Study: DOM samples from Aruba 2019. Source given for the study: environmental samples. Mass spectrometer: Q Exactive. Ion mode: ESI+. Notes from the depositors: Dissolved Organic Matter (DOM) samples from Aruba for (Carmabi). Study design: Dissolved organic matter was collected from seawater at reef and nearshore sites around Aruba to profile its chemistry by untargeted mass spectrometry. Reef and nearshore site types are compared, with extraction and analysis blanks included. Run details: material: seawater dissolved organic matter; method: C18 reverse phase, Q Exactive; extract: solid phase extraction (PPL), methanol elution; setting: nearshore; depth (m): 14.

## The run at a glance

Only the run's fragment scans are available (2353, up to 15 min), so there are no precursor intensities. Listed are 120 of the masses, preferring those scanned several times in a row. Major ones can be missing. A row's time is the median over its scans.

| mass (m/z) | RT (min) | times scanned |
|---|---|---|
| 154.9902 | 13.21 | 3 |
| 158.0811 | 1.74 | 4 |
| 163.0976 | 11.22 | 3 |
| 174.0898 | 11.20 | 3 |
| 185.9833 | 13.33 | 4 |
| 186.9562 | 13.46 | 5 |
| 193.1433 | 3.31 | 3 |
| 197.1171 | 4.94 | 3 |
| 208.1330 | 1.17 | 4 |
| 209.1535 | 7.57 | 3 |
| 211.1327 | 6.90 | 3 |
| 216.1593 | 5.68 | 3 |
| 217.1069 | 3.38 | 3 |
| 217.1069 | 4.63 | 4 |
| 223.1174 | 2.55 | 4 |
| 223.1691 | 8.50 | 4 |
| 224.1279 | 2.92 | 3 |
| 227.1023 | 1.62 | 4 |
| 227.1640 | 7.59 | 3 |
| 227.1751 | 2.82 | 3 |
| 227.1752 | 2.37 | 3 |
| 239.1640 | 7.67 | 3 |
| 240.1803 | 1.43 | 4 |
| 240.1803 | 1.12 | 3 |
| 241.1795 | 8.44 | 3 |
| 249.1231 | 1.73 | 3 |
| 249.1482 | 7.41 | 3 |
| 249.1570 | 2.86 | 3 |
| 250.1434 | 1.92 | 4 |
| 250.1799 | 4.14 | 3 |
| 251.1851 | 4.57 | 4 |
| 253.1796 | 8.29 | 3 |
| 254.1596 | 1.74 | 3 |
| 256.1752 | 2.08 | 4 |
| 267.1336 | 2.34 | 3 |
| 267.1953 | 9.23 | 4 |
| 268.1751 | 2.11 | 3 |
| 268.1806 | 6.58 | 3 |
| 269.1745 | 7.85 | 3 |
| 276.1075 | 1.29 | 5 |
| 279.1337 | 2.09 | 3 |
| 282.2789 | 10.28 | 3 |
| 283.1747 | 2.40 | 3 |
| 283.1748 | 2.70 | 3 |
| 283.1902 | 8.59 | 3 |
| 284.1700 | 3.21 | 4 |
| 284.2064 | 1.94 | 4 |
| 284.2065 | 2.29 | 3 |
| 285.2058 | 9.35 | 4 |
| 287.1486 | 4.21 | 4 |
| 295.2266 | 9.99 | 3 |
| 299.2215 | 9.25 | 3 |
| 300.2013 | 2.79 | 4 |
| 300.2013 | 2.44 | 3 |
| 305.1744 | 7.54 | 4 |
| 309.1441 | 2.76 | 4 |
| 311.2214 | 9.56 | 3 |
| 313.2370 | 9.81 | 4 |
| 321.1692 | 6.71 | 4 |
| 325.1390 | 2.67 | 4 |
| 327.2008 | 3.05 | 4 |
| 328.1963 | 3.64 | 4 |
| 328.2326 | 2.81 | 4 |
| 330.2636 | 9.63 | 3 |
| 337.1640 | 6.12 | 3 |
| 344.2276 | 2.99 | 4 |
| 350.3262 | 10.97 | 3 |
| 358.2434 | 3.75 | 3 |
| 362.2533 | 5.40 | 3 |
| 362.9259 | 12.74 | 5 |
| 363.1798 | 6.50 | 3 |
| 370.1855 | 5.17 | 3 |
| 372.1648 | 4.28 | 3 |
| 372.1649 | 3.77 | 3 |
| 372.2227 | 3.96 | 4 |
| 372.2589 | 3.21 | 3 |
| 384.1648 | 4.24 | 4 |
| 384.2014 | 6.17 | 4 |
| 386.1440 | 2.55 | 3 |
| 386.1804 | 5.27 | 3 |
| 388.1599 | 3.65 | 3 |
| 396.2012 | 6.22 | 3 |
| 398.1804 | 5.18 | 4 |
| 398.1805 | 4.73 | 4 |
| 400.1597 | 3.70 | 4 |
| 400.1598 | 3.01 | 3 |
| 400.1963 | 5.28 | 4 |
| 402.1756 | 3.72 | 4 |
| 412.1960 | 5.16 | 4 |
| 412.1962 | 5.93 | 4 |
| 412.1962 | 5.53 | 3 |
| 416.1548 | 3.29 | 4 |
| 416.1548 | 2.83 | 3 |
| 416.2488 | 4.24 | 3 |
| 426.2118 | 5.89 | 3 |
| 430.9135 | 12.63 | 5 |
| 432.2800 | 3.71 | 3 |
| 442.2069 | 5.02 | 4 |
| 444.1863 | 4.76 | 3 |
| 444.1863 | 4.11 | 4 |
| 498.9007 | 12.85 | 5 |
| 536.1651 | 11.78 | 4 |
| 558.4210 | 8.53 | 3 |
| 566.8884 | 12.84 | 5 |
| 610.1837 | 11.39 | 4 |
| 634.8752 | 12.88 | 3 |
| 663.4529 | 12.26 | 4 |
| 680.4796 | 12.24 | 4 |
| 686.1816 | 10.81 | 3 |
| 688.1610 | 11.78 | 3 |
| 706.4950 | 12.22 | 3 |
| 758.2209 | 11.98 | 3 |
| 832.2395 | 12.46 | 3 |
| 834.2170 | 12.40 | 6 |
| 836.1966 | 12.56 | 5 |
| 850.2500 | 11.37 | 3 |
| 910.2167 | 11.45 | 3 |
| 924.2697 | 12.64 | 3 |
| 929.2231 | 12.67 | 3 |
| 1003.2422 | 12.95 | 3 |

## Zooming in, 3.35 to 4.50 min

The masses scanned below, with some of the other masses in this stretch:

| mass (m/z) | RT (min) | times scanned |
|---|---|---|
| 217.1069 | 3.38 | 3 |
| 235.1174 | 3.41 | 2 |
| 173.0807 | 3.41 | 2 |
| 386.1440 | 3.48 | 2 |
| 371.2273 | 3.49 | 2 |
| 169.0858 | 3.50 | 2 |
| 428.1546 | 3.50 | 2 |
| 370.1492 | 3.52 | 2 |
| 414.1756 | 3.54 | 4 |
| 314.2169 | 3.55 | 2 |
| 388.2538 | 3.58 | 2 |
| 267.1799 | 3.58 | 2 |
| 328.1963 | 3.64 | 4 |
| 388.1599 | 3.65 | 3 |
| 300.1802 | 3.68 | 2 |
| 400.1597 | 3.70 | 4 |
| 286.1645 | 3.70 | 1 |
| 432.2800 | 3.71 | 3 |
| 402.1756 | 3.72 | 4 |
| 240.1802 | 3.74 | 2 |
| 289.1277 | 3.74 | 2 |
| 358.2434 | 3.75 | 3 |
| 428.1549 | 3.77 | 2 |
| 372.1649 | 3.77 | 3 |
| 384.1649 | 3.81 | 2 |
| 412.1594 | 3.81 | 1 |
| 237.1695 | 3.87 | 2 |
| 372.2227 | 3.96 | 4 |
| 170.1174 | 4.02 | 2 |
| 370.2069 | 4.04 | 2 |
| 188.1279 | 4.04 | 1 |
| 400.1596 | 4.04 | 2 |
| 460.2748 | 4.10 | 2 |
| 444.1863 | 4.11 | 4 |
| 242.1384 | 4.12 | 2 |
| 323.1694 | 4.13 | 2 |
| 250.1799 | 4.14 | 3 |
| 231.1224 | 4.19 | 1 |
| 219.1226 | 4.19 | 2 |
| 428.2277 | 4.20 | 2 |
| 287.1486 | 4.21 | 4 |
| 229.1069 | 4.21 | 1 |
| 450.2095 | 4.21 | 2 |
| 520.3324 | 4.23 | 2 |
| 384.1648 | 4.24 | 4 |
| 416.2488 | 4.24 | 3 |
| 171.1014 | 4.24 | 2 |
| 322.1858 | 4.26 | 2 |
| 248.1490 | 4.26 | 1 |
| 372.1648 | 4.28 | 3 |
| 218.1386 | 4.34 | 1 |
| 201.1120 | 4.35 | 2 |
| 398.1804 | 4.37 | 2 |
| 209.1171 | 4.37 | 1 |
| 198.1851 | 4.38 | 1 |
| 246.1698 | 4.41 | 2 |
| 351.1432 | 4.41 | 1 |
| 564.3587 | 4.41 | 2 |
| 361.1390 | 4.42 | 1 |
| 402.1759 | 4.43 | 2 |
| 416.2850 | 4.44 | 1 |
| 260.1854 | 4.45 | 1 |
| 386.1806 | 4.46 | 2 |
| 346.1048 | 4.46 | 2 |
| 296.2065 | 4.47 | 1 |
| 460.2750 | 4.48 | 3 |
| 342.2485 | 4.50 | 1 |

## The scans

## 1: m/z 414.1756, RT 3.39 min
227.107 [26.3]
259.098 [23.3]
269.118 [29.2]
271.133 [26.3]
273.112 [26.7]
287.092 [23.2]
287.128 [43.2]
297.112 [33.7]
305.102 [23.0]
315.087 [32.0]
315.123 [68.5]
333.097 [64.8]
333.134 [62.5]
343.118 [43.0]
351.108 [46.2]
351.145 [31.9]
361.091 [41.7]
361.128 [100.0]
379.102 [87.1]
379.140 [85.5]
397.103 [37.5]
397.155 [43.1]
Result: Ion C19H28NO9+, likely [M+NH4]+ of C19H24O9; structure open. (p = 0.97).
Fragment ions:
- 227.107: C15H15O2+
- 269.118: C17H17O3+
- 271.133: C17H19O3+
- 273.112: C16H17O4+
- 287.092: C16H15O5+
- 287.128: C17H19O4+
- 297.112: C18H17O4+
- 305.102: C16H17O6+
- 315.087: C17H15O6+
- 315.123: C18H19O5+
- 333.097: C17H17O7+
- 333.134: C18H21O6+
- 343.118: C19H19O6+
- 351.108: C17H19O8+
- 351.145: C18H23O7+
- 361.128: C19H21O7+
- 379.140: C19H23O8+

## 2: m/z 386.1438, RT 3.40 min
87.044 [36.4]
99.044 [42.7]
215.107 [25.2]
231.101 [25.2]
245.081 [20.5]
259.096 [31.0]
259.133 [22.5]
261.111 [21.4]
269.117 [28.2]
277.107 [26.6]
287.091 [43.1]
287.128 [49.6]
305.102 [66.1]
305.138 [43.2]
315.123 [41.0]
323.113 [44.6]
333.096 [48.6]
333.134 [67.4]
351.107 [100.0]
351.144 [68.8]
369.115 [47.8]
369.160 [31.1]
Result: Ion C17H24NO9+, likely [M+NH4]+ of C17H20O9; structure open. (p = 0.94).
Fragment ions:
- 87.044: C4H7O2+
- 99.044: C5H7O2+
- 215.107: C14H15O2+
- 245.081: C14H13O4+
- 259.096: C15H15O4+
- 259.133: C16H19O3+
- 277.107: C15H17O5+
- 287.091: C16H15O5+
- 305.102: C16H17O6+
- 323.113: C16H19O7+
- 333.096: C17H17O7+
- 351.107: C17H19O8+

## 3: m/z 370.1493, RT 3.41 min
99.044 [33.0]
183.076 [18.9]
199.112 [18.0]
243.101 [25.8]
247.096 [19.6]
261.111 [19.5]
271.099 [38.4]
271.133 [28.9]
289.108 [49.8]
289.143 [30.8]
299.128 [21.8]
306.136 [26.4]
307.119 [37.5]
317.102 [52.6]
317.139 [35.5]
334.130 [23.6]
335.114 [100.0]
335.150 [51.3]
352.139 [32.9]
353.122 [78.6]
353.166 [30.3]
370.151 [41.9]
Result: Ion formula C17H24NO8+; adduct and structure open. (p = 0.99).
Fragment ions:
- 99.044: C5H7O2+
- 199.112: C14H15O+
- 243.101: C15H15O3+
- 289.108: C16H17O5+
- 317.102: C17H17O6+
- 334.130: C17H20NO6+
- 335.114: C17H19O7+
- 352.139: C17H22NO7+
- 370.151: precursor

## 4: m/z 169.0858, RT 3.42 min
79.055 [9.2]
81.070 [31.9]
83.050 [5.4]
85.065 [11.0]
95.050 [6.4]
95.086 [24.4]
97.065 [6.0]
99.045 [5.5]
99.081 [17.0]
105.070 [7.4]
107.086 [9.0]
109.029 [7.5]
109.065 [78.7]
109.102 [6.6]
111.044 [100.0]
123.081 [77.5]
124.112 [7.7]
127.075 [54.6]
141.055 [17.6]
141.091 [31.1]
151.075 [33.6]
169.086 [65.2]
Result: Ion C9H13O3+, likely [M+H]+ of C9H12O3; structure open. (p = 0.82).
Fragment ions:
- 79.055: C6H7+
- 81.070: C6H9+
- 83.050: C5H7O+
- 85.065: C5H9O+
- 95.050: C6H7O+
- 95.086: C7H11+
- 97.065: C6H9O+
- 99.045: C5H7O2+
- 99.081: C6H11O+
- 105.070: C8H9+
- 107.086: C8H11+
- 109.029: C6H5O2+
- 109.065: C7H9O+
- 111.044: C6H7O2+
- 123.081: C8H11O+
- 127.075: C7H11O2+
- 141.055: C7H9O3+
- 141.091: C8H13O2+
- 151.075: C9H11O2+
- 169.086: precursor
Ranked candidates for C9H12O3 [M+H]+:
- 0.11 3-methyl-2-(3-oxobutyl)-2H-furan-5-one, CC(=O)CCC1OC(=O)C=C1C
- 0.04 3,5-dimethyl-5-(2-oxopropyl)furan-2-one, CC(=O)CC1(C)C=C(C)C(=O)O1
- 0.03 8-oxaspiro[4.5]decane-7,9-dione, O=C1CC2(CCCC2)CC(=O)O1
- 0.82 none of these

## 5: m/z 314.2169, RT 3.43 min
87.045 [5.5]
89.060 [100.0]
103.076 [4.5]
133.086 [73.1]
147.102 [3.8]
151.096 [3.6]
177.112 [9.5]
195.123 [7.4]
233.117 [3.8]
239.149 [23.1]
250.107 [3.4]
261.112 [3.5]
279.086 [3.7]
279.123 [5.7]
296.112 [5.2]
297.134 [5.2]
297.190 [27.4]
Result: Ion C13H32NO7+, likely [M+NH4]+ of C13H28O7; structure open. (p = 0.97). Likely class: Organooxygen compounds.
Fragment ions:
- 87.045: C4H7O2+
- 89.060: C4H9O2+
- 103.076: C5H11O2+
- 133.086: C6H13O3+
- 195.123: C8H19O5+
- 239.149: C10H23O6+
- 297.190: C13H29O7+

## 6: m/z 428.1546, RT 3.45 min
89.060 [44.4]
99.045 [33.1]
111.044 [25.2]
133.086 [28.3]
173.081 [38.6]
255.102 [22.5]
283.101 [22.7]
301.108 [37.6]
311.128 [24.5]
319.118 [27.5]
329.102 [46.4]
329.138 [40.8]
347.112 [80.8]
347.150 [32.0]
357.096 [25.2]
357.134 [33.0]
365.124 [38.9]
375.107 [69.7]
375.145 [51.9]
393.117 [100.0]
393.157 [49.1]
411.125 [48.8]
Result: Ion formula C19H26NO10+; adduct and structure open. (p = 0.99).
Fragment ions:
- 89.060: C4H9O2+
- 99.045: C5H7O2+
- 111.044: C6H7O2+
- 133.086: C6H13O3+
- 173.081: C8H13O4+
- 255.102: C16H15O3+
- 301.108: C17H17O5+
- 319.118: C17H19O6+
- 329.102: C18H17O6+
- 347.112: C18H19O7+
- 365.124: C18H21O8+
- 375.107: C19H19O8+
- 393.117: C19H21O9+

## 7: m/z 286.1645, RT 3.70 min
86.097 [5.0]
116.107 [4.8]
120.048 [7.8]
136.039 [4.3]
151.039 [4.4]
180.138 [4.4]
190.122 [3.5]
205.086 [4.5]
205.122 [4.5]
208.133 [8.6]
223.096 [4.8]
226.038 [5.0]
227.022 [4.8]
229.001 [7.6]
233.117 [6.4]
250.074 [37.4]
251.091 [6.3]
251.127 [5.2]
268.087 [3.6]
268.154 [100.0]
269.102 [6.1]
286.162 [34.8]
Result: Best ion formula, uncertain: C14H24NO5+. (p = 0.90).
Fragment ions:
- 86.097: C5H12N+
- 116.107: C6H14NO+
- 136.039: C7H6NO2+
- 151.039: C8H7O3+
- 180.138: C11H18NO+
- 205.086: C12H13O3+
- 205.122: C13H17O2+
- 208.133: C12H18NO2+
- 233.117: C14H17O3+
- 251.127: C14H19O4+
- 268.154: C14H22NO4+
- 286.162: precursor

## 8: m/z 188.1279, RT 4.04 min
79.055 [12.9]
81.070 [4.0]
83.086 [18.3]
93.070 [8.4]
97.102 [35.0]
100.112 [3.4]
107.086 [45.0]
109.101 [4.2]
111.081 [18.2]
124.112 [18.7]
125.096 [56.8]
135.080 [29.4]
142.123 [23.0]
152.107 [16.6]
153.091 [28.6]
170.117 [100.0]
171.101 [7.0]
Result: [M+H]+ of C9H17NO3; best candidate, uncertain: 9-amino-9-oxononanoic acid, NC(=O)CCCCCCCC(=O)O. (p = 0.53).
Fragment ions:
- 79.055: C6H7+
- 81.070: C6H9+
- 83.086: C6H11+
- 93.070: C7H9+
- 97.102: C7H13+
- 107.086: C8H11+
- 109.101: C8H13+
- 111.081: C7H11O+
- 124.112: C8H14N+
- 125.096: C8H13O+
- 135.080: C9H11O+
- 142.123: C8H16NO+
- 152.107: C9H14NO+
- 153.091: C9H13O2+
- 170.117: C9H16NO2+
- 171.101: C9H15O3+
Ranked candidates for C9H17NO3 [M+H]+:
- 0.53 9-amino-9-oxononanoic acid, NC(=O)CCCCCCCC(=O)O
- 0.07 8-amino-7-oxononanoic acid, CC(N)C(=O)CCCCCC(=O)O
- 0.05 8-amino-2-methyl-8-oxooctanoic acid, CC(CCCCCC(N)=O)C(=O)O
- 0.35 none of these

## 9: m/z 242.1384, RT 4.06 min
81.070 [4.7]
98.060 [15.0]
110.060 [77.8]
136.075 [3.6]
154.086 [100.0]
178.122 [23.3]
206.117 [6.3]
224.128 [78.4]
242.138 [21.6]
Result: Ion C12H20NO4+, likely [M+H]+ of C12H19NO4; structure open. (p = 0.75).
Fragment ions:
- 81.070: C6H9+
- 98.060: C5H8NO+
- 110.060: C6H8NO+
- 154.086: C8H12NO2+
- 178.122: C11H16NO+
- 206.117: C12H16NO2+
- 224.128: C12H18NO3+
- 242.138: precursor

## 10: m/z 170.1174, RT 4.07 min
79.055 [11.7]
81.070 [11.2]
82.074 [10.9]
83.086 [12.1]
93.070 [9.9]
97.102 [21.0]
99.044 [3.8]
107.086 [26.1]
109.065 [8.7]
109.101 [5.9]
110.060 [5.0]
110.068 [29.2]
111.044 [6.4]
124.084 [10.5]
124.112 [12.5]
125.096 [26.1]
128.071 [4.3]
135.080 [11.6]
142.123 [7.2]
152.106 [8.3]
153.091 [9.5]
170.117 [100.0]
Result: Appears at about the same time as scan 8, and together they fit one molecule, C9H17NO3, as [M+H]+ there and [M+H-H2O]+ here. The ion is then C9H16NO2+.
Fragment ions:
- 79.055: C6H7+
- 81.070: C6H9+
- 83.086: C6H11+
- 93.070: C7H9+
- 97.102: C7H13+
- 99.044: C5H7O2+
- 107.086: C8H11+
- 109.065: C7H9O+
- 109.101: C8H13+
- 110.060: C6H8NO+
- 111.044: C6H7O2+
- 124.112: C8H14N+
- 125.096: C8H13O+
- 128.071: C6H10NO2+
- 135.080: C9H11O+
- 142.123: C8H16NO+
- 152.106: C9H14NO+
- 153.091: C9H13O2+
- 170.117: precursor
Ranked candidates for C9H17NO3 [M+H-H2O]+:
- 0.10 9-amino-9-oxononanoic acid, NC(=O)CCCCCCCC(=O)O
- 0.90 none of these

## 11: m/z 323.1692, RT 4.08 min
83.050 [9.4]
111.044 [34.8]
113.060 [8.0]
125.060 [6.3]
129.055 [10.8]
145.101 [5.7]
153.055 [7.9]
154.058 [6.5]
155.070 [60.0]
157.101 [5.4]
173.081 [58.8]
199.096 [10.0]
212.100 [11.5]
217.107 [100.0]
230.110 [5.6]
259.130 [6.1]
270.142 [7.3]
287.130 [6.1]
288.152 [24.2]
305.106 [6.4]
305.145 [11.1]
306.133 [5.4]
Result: Ion formula C14H27O8+; adduct and structure open. (p = 1.00).
Fragment ions:
- 83.050: C5H7O+
- 111.044: C6H7O2+
- 113.060: C6H9O2+
- 125.060: C7H9O2+
- 129.055: C6H9O3+
- 145.101: C11H13+
- 153.055: C8H9O3+
- 155.070: C8H11O3+
- 157.101: C12H13+
- 173.081: C8H13O4+
- 217.107: C10H17O5+

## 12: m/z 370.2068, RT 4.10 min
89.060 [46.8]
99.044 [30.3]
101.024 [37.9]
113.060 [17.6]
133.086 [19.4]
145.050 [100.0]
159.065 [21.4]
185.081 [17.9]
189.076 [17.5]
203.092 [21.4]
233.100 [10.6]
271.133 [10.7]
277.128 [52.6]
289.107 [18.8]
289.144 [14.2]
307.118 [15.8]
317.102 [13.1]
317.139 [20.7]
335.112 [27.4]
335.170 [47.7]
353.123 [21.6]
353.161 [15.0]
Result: Ion C15H32NO9+, likely [M+NH4]+ of C15H28O9; structure open. (p = 0.98).
Fragment ions:
- 89.060: C4H9O2+
- 99.044: C5H7O2+
- 101.024: C4H5O3+
- 113.060: C6H9O2+
- 133.086: C6H13O3+
- 145.050: C6H9O4+
- 159.065: C7H11O4+
- 185.081: C9H13O4+
- 189.076: C8H13O5+
- 203.092: C9H15O5+
- 277.128: C12H21O7+
- 335.170: C15H27O8+

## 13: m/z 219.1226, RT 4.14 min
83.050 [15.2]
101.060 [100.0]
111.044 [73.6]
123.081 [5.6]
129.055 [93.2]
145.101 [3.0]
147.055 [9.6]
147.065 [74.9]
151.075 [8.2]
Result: Ion C10H19O5+, likely [M+H]+ of C10H18O5; structure open. (p = 0.96).
Fragment ions:
- 83.050: C5H7O+
- 101.060: C5H9O2+
- 111.044: C6H7O2+
- 123.081: C8H11O+
- 129.055: C6H9O3+
- 147.065: C6H11O4+
- 151.075: C9H11O2+
Ranked candidates for C10H18O5 [M+H]+:
- 0.14 6-(2-hydroxybutoxy)-6-oxohexanoic acid, CCC(O)COC(=O)CCCCC(=O)O
- 0.06 6-(3-hydroxybutoxy)-6-oxohexanoic acid, CC(O)CCOC(=O)CCCCC(=O)O
- 0.05 AA-BD linear, O=C(O)CCCCC(=O)OCCCCO
- 0.75 none of these

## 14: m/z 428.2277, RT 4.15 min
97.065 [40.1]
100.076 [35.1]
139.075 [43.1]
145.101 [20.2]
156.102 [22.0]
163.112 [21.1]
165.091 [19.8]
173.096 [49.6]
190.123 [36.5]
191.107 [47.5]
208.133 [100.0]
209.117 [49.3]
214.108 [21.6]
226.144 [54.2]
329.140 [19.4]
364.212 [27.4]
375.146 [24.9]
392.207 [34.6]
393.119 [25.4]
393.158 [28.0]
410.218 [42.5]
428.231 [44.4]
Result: Ion formula C21H34NO8+; adduct and structure open. (p = 0.95).
Fragment ions:
- 97.065: C6H9O+
- 100.076: C5H10NO+
- 139.075: C8H11O2+
- 145.101: C11H13+
- 156.102: C8H14NO2+
- 163.112: C11H15O+
- 165.091: C10H13O2+
- 173.096: C12H13O+
- 190.123: C12H16NO+
- 191.107: C12H15O2+
- 208.133: C12H18NO2+
- 209.117: C12H17O3+
- 214.108: C10H16NO4+
- 226.144: C12H20NO3+
- 364.212: C20H30NO5+
- 392.207: C21H30NO6+
- 410.218: C21H32NO7+
- 428.231: precursor

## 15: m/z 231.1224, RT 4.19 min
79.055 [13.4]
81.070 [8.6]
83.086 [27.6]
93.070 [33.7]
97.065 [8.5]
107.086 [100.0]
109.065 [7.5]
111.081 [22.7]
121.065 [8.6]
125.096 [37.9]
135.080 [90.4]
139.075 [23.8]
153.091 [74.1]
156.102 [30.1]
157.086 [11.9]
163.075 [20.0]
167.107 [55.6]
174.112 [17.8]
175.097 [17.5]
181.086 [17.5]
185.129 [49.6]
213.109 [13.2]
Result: Ion C11H19O5+, likely [M+H]+ of C11H18O5; structure open. (p = 0.96).
Fragment ions:
- 79.055: C6H7+
- 81.070: C6H9+
- 83.086: C6H11+
- 93.070: C7H9+
- 97.065: C6H9O+
- 107.086: C8H11+
- 109.065: C7H9O+
- 111.081: C7H11O+
- 121.065: C8H9O+
- 125.096: C8H13O+
- 135.080: C9H11O+
- 139.075: C8H11O2+
- 153.091: C9H13O2+
- 157.086: C8H13O3+
- 163.075: C10H11O2+
- 167.107: C10H15O2+
- 175.097: C8H15O4+
- 181.086: C10H13O3+

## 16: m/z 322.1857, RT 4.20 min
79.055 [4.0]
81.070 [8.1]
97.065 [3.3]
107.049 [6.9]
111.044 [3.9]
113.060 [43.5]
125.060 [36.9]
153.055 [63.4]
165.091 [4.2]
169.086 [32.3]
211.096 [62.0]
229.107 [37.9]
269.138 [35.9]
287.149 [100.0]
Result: Ion C14H28NO7+, likely [M+NH4]+ of C14H24O7; structure open. (p = 0.98).
Fragment ions:
- 79.055: C6H7+
- 81.070: C6H9+
- 107.049: C7H7O+
- 113.060: C6H9O2+
- 125.060: C7H9O2+
- 153.055: C8H9O3+
- 165.091: C10H13O2+
- 169.086: C9H13O3+
- 211.096: C11H15O4+
- 229.107: C11H17O5+
- 269.138: C14H21O5+
- 287.149: C14H23O6+

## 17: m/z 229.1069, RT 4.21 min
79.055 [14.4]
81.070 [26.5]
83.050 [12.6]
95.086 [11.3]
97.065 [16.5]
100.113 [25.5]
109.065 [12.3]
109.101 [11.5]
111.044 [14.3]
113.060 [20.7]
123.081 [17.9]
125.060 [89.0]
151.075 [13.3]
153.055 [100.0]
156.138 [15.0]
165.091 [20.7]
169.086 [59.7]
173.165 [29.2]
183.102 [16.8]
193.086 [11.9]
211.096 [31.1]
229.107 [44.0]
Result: Ion formula C11H17O5+; adduct and structure open. (p = 1.00).
Fragment ions:
- 79.055: C6H7+
- 81.070: C6H9+
- 83.050: C5H7O+
- 95.086: C7H11+
- 97.065: C6H9O+
- 109.065: C7H9O+
- 109.101: C8H13+
- 111.044: C6H7O2+
- 113.060: C6H9O2+
- 123.081: C8H11O+
- 125.060: C7H9O2+
- 151.075: C9H11O2+
- 153.055: C8H9O3+
- 165.091: C10H13O2+
- 169.086: C9H13O3+
- 183.102: C10H15O3+
- 193.086: C11H13O3+
- 211.096: C11H15O4+
- 229.107: precursor

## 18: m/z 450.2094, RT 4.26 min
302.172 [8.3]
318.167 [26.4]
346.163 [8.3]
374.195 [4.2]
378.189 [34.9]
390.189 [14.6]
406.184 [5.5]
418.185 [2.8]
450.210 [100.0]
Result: Ion formula C21H33NNaO8+; adduct and structure open. This ion alone may not settle the call. (p = 0.93).
Fragment ions:
- 302.172: C16H25NNaO3+
- 318.167: C16H25NNaO4+
- 346.163: C17H25NNaO5+
- 374.195: C19H29NNaO5+
- 378.189: C18H29NNaO6+
- 390.189: C19H29NNaO6+
- 406.184: C19H29NNaO7+
- 418.185: C20H29NNaO7+
- 450.210: precursor

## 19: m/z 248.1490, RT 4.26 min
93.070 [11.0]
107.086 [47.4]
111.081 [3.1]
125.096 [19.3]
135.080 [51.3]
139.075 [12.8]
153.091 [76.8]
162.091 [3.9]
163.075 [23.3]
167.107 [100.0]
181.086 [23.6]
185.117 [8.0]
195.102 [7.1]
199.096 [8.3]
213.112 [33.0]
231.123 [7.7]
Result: Appears at about the same time as scan 15, and the two masses fit one molecule, C11H18O5, as [M+H]+ there and [M+NH4]+ here. So this ion is probably C11H22NO5+.
Fragment ions:
- 93.070: C7H9+
- 107.086: C8H11+
- 125.096: C8H13O+
- 135.080: C9H11O+
- 139.075: C8H11O2+
- 153.091: C9H13O2+
- 163.075: C10H11O2+
- 167.107: C10H15O2+
- 181.086: C10H13O3+
- 185.117: C10H17O3+
- 195.102: C11H15O3+
- 199.096: C10H15O4+
- 213.112: C11H17O4+
- 231.123: C11H19O5+

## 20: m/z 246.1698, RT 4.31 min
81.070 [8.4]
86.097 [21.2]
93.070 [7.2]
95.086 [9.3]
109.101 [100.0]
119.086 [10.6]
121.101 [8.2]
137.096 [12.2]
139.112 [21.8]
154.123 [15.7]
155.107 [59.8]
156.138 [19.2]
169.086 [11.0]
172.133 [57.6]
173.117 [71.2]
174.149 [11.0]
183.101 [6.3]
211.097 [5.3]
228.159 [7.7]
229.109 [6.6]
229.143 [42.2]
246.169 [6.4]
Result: Ion formula C12H24NO4+; adduct and structure open. (p = 1.00).
Fragment ions:
- 81.070: C6H9+
- 93.070: C7H9+
- 95.086: C7H11+
- 109.101: C8H13+
- 119.086: C9H11+
- 121.101: C9H13+
- 137.096: C9H13O+
- 139.112: C9H15O+
- 154.123: C9H16NO+
- 155.107: C9H15O2+
- 156.138: C9H18NO+
- 169.086: C9H13O3+
- 172.133: C9H18NO2+
- 173.117: C9H17O3+
- 174.149: C9H20NO2+
- 183.101: C10H15O3+
- 228.159: C12H22NO3+
- 229.143: C12H21O4+
- 246.169: precursor

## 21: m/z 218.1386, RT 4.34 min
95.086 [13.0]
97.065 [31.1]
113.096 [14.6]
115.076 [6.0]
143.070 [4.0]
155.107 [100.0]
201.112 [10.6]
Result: Ion formula C10H20NO4+; adduct and structure open. (p = 1.00).
Fragment ions:
- 95.086: C7H11+
- 97.065: C6H9O+
- 113.096: C7H13O+
- 115.076: C6H11O2+
- 155.107: C9H15O2+
- 201.112: C10H17O4+

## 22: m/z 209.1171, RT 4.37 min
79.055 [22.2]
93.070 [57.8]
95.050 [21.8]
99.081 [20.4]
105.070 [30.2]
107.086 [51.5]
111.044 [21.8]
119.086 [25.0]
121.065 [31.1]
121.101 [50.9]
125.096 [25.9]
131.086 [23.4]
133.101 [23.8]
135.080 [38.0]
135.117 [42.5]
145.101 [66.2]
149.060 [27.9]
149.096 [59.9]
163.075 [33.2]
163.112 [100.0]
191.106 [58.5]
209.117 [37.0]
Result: Ion formula C12H17O3+; adduct and structure open. (p = 0.99).
Fragment ions:
- 79.055: C6H7+
- 93.070: C7H9+
- 95.050: C6H7O+
- 99.081: C6H11O+
- 105.070: C8H9+
- 107.086: C8H11+
- 111.044: C6H7O2+
- 119.086: C9H11+
- 121.065: C8H9O+
- 121.101: C9H13+
- 125.096: C8H13O+
- 131.086: C10H11+
- 133.101: C10H13+
- 135.080: C9H11O+
- 135.117: C10H15+
- 145.101: C11H13+
- 149.060: C9H9O2+
- 149.096: C10H13O+
- 163.075: C10H11O2+
- 163.112: C11H15O+
- 191.106: C12H15O2+
- 209.117: precursor

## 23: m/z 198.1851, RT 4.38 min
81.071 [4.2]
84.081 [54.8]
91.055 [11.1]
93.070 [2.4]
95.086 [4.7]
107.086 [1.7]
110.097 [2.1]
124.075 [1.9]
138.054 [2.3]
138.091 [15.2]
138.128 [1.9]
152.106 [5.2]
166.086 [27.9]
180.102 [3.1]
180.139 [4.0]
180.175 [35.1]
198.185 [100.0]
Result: Ion C12H24NO+, likely [M+H]+ of C12H23NO; structure open. (p = 0.94).
Fragment ions:
- 81.071: C6H9+
- 84.081: C5H10N+
- 91.055: C7H7+
- 93.070: C7H9+
- 95.086: C7H11+
- 180.175: C12H22N+
- 198.185: precursor

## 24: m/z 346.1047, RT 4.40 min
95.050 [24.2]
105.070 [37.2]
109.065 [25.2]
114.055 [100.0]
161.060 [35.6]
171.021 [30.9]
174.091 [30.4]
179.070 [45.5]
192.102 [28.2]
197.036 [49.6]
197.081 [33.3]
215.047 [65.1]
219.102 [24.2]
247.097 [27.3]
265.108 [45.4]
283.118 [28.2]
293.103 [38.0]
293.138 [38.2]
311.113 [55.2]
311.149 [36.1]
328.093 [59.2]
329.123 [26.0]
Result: Probably not a sample metabolite as such: calcium adduct ion, CaC12H22N2O7+. (p = 0.62)

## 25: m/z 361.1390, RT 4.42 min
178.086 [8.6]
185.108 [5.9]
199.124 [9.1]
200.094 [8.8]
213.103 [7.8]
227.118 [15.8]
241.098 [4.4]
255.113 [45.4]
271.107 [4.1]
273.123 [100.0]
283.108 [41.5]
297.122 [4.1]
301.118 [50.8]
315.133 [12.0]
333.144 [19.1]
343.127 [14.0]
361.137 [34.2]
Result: Ion C18H21N2O6+, likely [M+H]+ of C18H20N2O6; structure open. (p = 0.96).
Fragment ions:
- 178.086: C10H12NO2+
- 185.108: C12H13N2+
- 199.124: C13H15N2+
- 213.103: C13H13N2O+
- 227.118: C14H15N2O+
- 241.098: C14H13N2O2+
- 255.113: C15H15N2O2+
- 271.107: C15H15N2O3+
- 273.123: C15H17N2O3+
- 283.108: C16H15N2O3+
- 301.118: C16H17N2O4+
- 333.144: C17H21N2O5+
- 361.137: precursor
Ranked candidates for C18H20N2O6 [M+H]+:
- 0.09 CC1=C(CCC(=O)O)C(=Cc2[nH]c(C=O)c(C)c2CCC(=O)O)NC1=O (in silico)
- 0.03 Cc1c(-c2[nH]c(C=O)c(CCC(=O)O)c2C)[nH]c(C=O)c1CCC(=O)O (in silico)
- 0.03 Cc1c(C=O)[nH]c(-c2[nH]c(C=O)c(C)c2CCC(=O)O)c1CCC(=O)O (in silico)
- 0.85 none of these

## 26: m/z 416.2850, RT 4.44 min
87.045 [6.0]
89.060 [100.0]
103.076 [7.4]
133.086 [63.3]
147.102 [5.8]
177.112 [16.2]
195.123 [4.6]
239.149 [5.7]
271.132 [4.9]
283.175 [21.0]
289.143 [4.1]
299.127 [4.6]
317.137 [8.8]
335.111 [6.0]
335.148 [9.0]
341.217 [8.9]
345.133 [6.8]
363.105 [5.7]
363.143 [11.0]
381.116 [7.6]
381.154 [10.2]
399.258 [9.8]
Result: Ion C18H42NO9+, likely [M+NH4]+ of C18H38O9; structure open. (p = 0.98). Likely class: Organooxygen compounds.
Fragment ions:
- 87.045: C4H7O2+
- 89.060: C4H9O2+
- 103.076: C5H11O2+
- 133.086: C6H13O3+
- 147.102: C7H15O3+
- 177.112: C8H17O4+
- 195.123: C8H19O5+
- 239.149: C10H23O6+
- 283.175: C12H27O7+
- 341.217: C15H33O8+
- 399.258: C18H39O9+

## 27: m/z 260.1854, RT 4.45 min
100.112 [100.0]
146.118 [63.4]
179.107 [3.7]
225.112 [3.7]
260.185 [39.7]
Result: Best ion formula, uncertain: C13H26NO4+. (p = 0.82).
Fragment ions:
- 100.112: C6H14N+
- 146.118: C7H16NO2+
- 260.185: precursor

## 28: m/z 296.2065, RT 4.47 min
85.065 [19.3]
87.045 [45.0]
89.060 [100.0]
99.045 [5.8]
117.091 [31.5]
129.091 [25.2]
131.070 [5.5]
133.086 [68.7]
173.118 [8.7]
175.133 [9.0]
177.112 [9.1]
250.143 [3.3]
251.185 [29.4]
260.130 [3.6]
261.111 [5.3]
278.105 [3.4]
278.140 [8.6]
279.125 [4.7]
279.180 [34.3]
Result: Ion C13H30NO6+, likely [M+NH4]+ of C13H26O6; structure open. (p = 0.96).
Fragment ions:
- 85.065: C5H9O+
- 87.045: C4H7O2+
- 89.060: C4H9O2+
- 99.045: C5H7O2+
- 117.091: C6H13O2+
- 129.091: C7H13O2+
- 131.070: C6H11O3+
- 133.086: C6H13O3+
- 175.133: C9H19O3+
- 177.112: C8H17O4+
- 251.185: C12H27O5+
- 279.180: C13H27O6+
Ranked candidates for C13H26O6 [M+NH4]+:
- 0.49 C=CCOCCOCCOCCOCCOCCO
- 0.51 none of these

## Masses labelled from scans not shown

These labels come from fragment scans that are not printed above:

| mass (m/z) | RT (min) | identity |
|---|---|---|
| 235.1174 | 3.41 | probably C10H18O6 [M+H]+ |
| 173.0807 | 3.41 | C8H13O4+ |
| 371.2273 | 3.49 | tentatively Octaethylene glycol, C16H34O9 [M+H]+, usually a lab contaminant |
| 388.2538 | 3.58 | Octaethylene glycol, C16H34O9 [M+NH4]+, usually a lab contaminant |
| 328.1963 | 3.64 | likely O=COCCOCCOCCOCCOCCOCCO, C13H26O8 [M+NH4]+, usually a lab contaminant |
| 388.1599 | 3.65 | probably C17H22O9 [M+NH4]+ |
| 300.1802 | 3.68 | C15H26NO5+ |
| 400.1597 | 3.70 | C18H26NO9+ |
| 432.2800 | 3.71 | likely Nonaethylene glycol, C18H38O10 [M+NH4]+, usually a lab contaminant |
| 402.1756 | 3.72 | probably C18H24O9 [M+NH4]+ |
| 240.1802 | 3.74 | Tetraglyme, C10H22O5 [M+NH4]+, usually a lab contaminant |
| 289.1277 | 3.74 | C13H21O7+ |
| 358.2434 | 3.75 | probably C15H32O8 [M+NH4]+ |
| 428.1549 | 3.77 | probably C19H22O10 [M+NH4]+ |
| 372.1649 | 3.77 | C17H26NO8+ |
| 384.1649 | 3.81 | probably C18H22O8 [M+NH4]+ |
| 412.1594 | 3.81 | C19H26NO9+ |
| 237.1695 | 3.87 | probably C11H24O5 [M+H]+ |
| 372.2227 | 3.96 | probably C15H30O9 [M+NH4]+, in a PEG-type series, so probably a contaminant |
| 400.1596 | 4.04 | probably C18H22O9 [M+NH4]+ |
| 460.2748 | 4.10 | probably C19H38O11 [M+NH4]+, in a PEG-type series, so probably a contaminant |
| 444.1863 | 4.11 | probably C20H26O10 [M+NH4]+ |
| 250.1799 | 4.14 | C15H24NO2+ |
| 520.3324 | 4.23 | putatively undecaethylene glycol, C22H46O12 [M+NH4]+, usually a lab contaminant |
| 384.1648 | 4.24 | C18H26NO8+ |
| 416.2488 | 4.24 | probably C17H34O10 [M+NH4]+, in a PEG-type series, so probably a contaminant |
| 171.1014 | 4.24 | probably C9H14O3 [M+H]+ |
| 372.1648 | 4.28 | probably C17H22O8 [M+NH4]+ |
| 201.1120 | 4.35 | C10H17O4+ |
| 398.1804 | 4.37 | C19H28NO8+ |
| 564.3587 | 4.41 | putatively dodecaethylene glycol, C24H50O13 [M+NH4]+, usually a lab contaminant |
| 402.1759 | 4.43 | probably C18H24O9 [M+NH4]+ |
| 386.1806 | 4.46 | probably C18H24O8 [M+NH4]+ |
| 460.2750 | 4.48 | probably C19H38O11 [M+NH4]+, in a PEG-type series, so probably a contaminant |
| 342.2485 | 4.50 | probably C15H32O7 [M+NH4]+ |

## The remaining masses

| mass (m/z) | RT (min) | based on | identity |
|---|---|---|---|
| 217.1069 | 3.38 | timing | probably [M+H-H2O]+ of the molecule that gives 235.1174 (C10H18O6) |
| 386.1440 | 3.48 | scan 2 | probably C17H20O9 [M+NH4]+ |
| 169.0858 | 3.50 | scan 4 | probably C9H12O3 [M+H]+ |
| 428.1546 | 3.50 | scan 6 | C19H26NO10+ |
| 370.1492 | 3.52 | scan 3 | C17H24NO8+ |
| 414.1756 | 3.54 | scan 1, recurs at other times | probably C19H24O9 [M+NH4]+ (perhaps background, or a peak's tail) |
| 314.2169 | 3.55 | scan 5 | probably C13H28O7 [M+NH4]+ |
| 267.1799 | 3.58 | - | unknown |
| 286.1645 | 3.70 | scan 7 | tentatively C14H24NO5+ |
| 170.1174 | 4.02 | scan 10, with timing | probably [M+H-H2O]+ of the molecule that gives 188.1279 (tentatively 9-amino-9-oxononanoic acid) |
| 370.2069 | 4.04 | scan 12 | probably C15H28O9 [M+NH4]+ |
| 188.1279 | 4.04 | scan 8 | tentatively 9-amino-9-oxononanoic acid, C9H17NO3 [M+H]+ |
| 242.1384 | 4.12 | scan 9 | probably C12H19NO4 [M+H]+ |
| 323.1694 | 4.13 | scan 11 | C14H27O8+ |
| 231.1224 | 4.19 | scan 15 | probably C11H18O5 [M+H]+ |
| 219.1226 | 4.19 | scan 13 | probably C10H18O5 [M+H]+ |
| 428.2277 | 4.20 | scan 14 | C21H34NO8+ |
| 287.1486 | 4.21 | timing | probably [M+H-H2O]+ of the molecule that gives 322.1858 (C14H24O7) |
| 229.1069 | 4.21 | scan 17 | C11H17O5+ |
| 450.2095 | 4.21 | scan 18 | probably C21H33NNaO8+ |
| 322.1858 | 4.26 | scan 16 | probably C14H24O7 [M+NH4]+ |
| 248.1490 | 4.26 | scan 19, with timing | probably [M+NH4]+ of the molecule that gives 231.1224 (C11H18O5) |
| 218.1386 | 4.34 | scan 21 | C10H20NO4+ |
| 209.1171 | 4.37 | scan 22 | C12H17O3+ |
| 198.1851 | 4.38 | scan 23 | probably C12H23NO [M+H]+ |
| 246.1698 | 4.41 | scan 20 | C12H24NO4+ |
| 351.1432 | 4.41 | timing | probably [M+H-H2O]+ of the molecule that gives 386.1806 (C18H24O8) |
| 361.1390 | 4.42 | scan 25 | probably C18H20N2O6 [M+H]+ |
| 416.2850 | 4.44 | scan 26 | probably C18H38O9 [M+NH4]+ |
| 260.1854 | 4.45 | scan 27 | tentatively C13H26NO4+ |
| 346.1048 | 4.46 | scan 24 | probably a calcium adduct ion |
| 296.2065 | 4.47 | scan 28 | probably C13H26O6 [M+NH4]+ |

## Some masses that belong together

- At 3.41 min, 2 masses probably come from one molecule, C10H18O6: 235.1174 [M+H]+ and 217.1069 [M+H-H2O]+.
- At 4.04 min, 2 masses probably come from one molecule, tentatively 9-amino-9-oxononanoic acid (C9H17NO3): 188.1279 [M+H]+ and 170.1174 [M+H-H2O]+.
- At 4.19 min, 2 masses probably come from one molecule, C11H18O5: 231.1224 [M+H]+ and 248.1490 [M+NH4]+.
- At 4.26 min, 2 masses probably come from one molecule, C14H24O7: 322.1858 [M+NH4]+ and 287.1486 [M+H-H2O]+.
- At 4.46 min, 2 masses probably come from one molecule, C18H24O8: 386.1806 [M+NH4]+ and 351.1432 [M+H-H2O]+.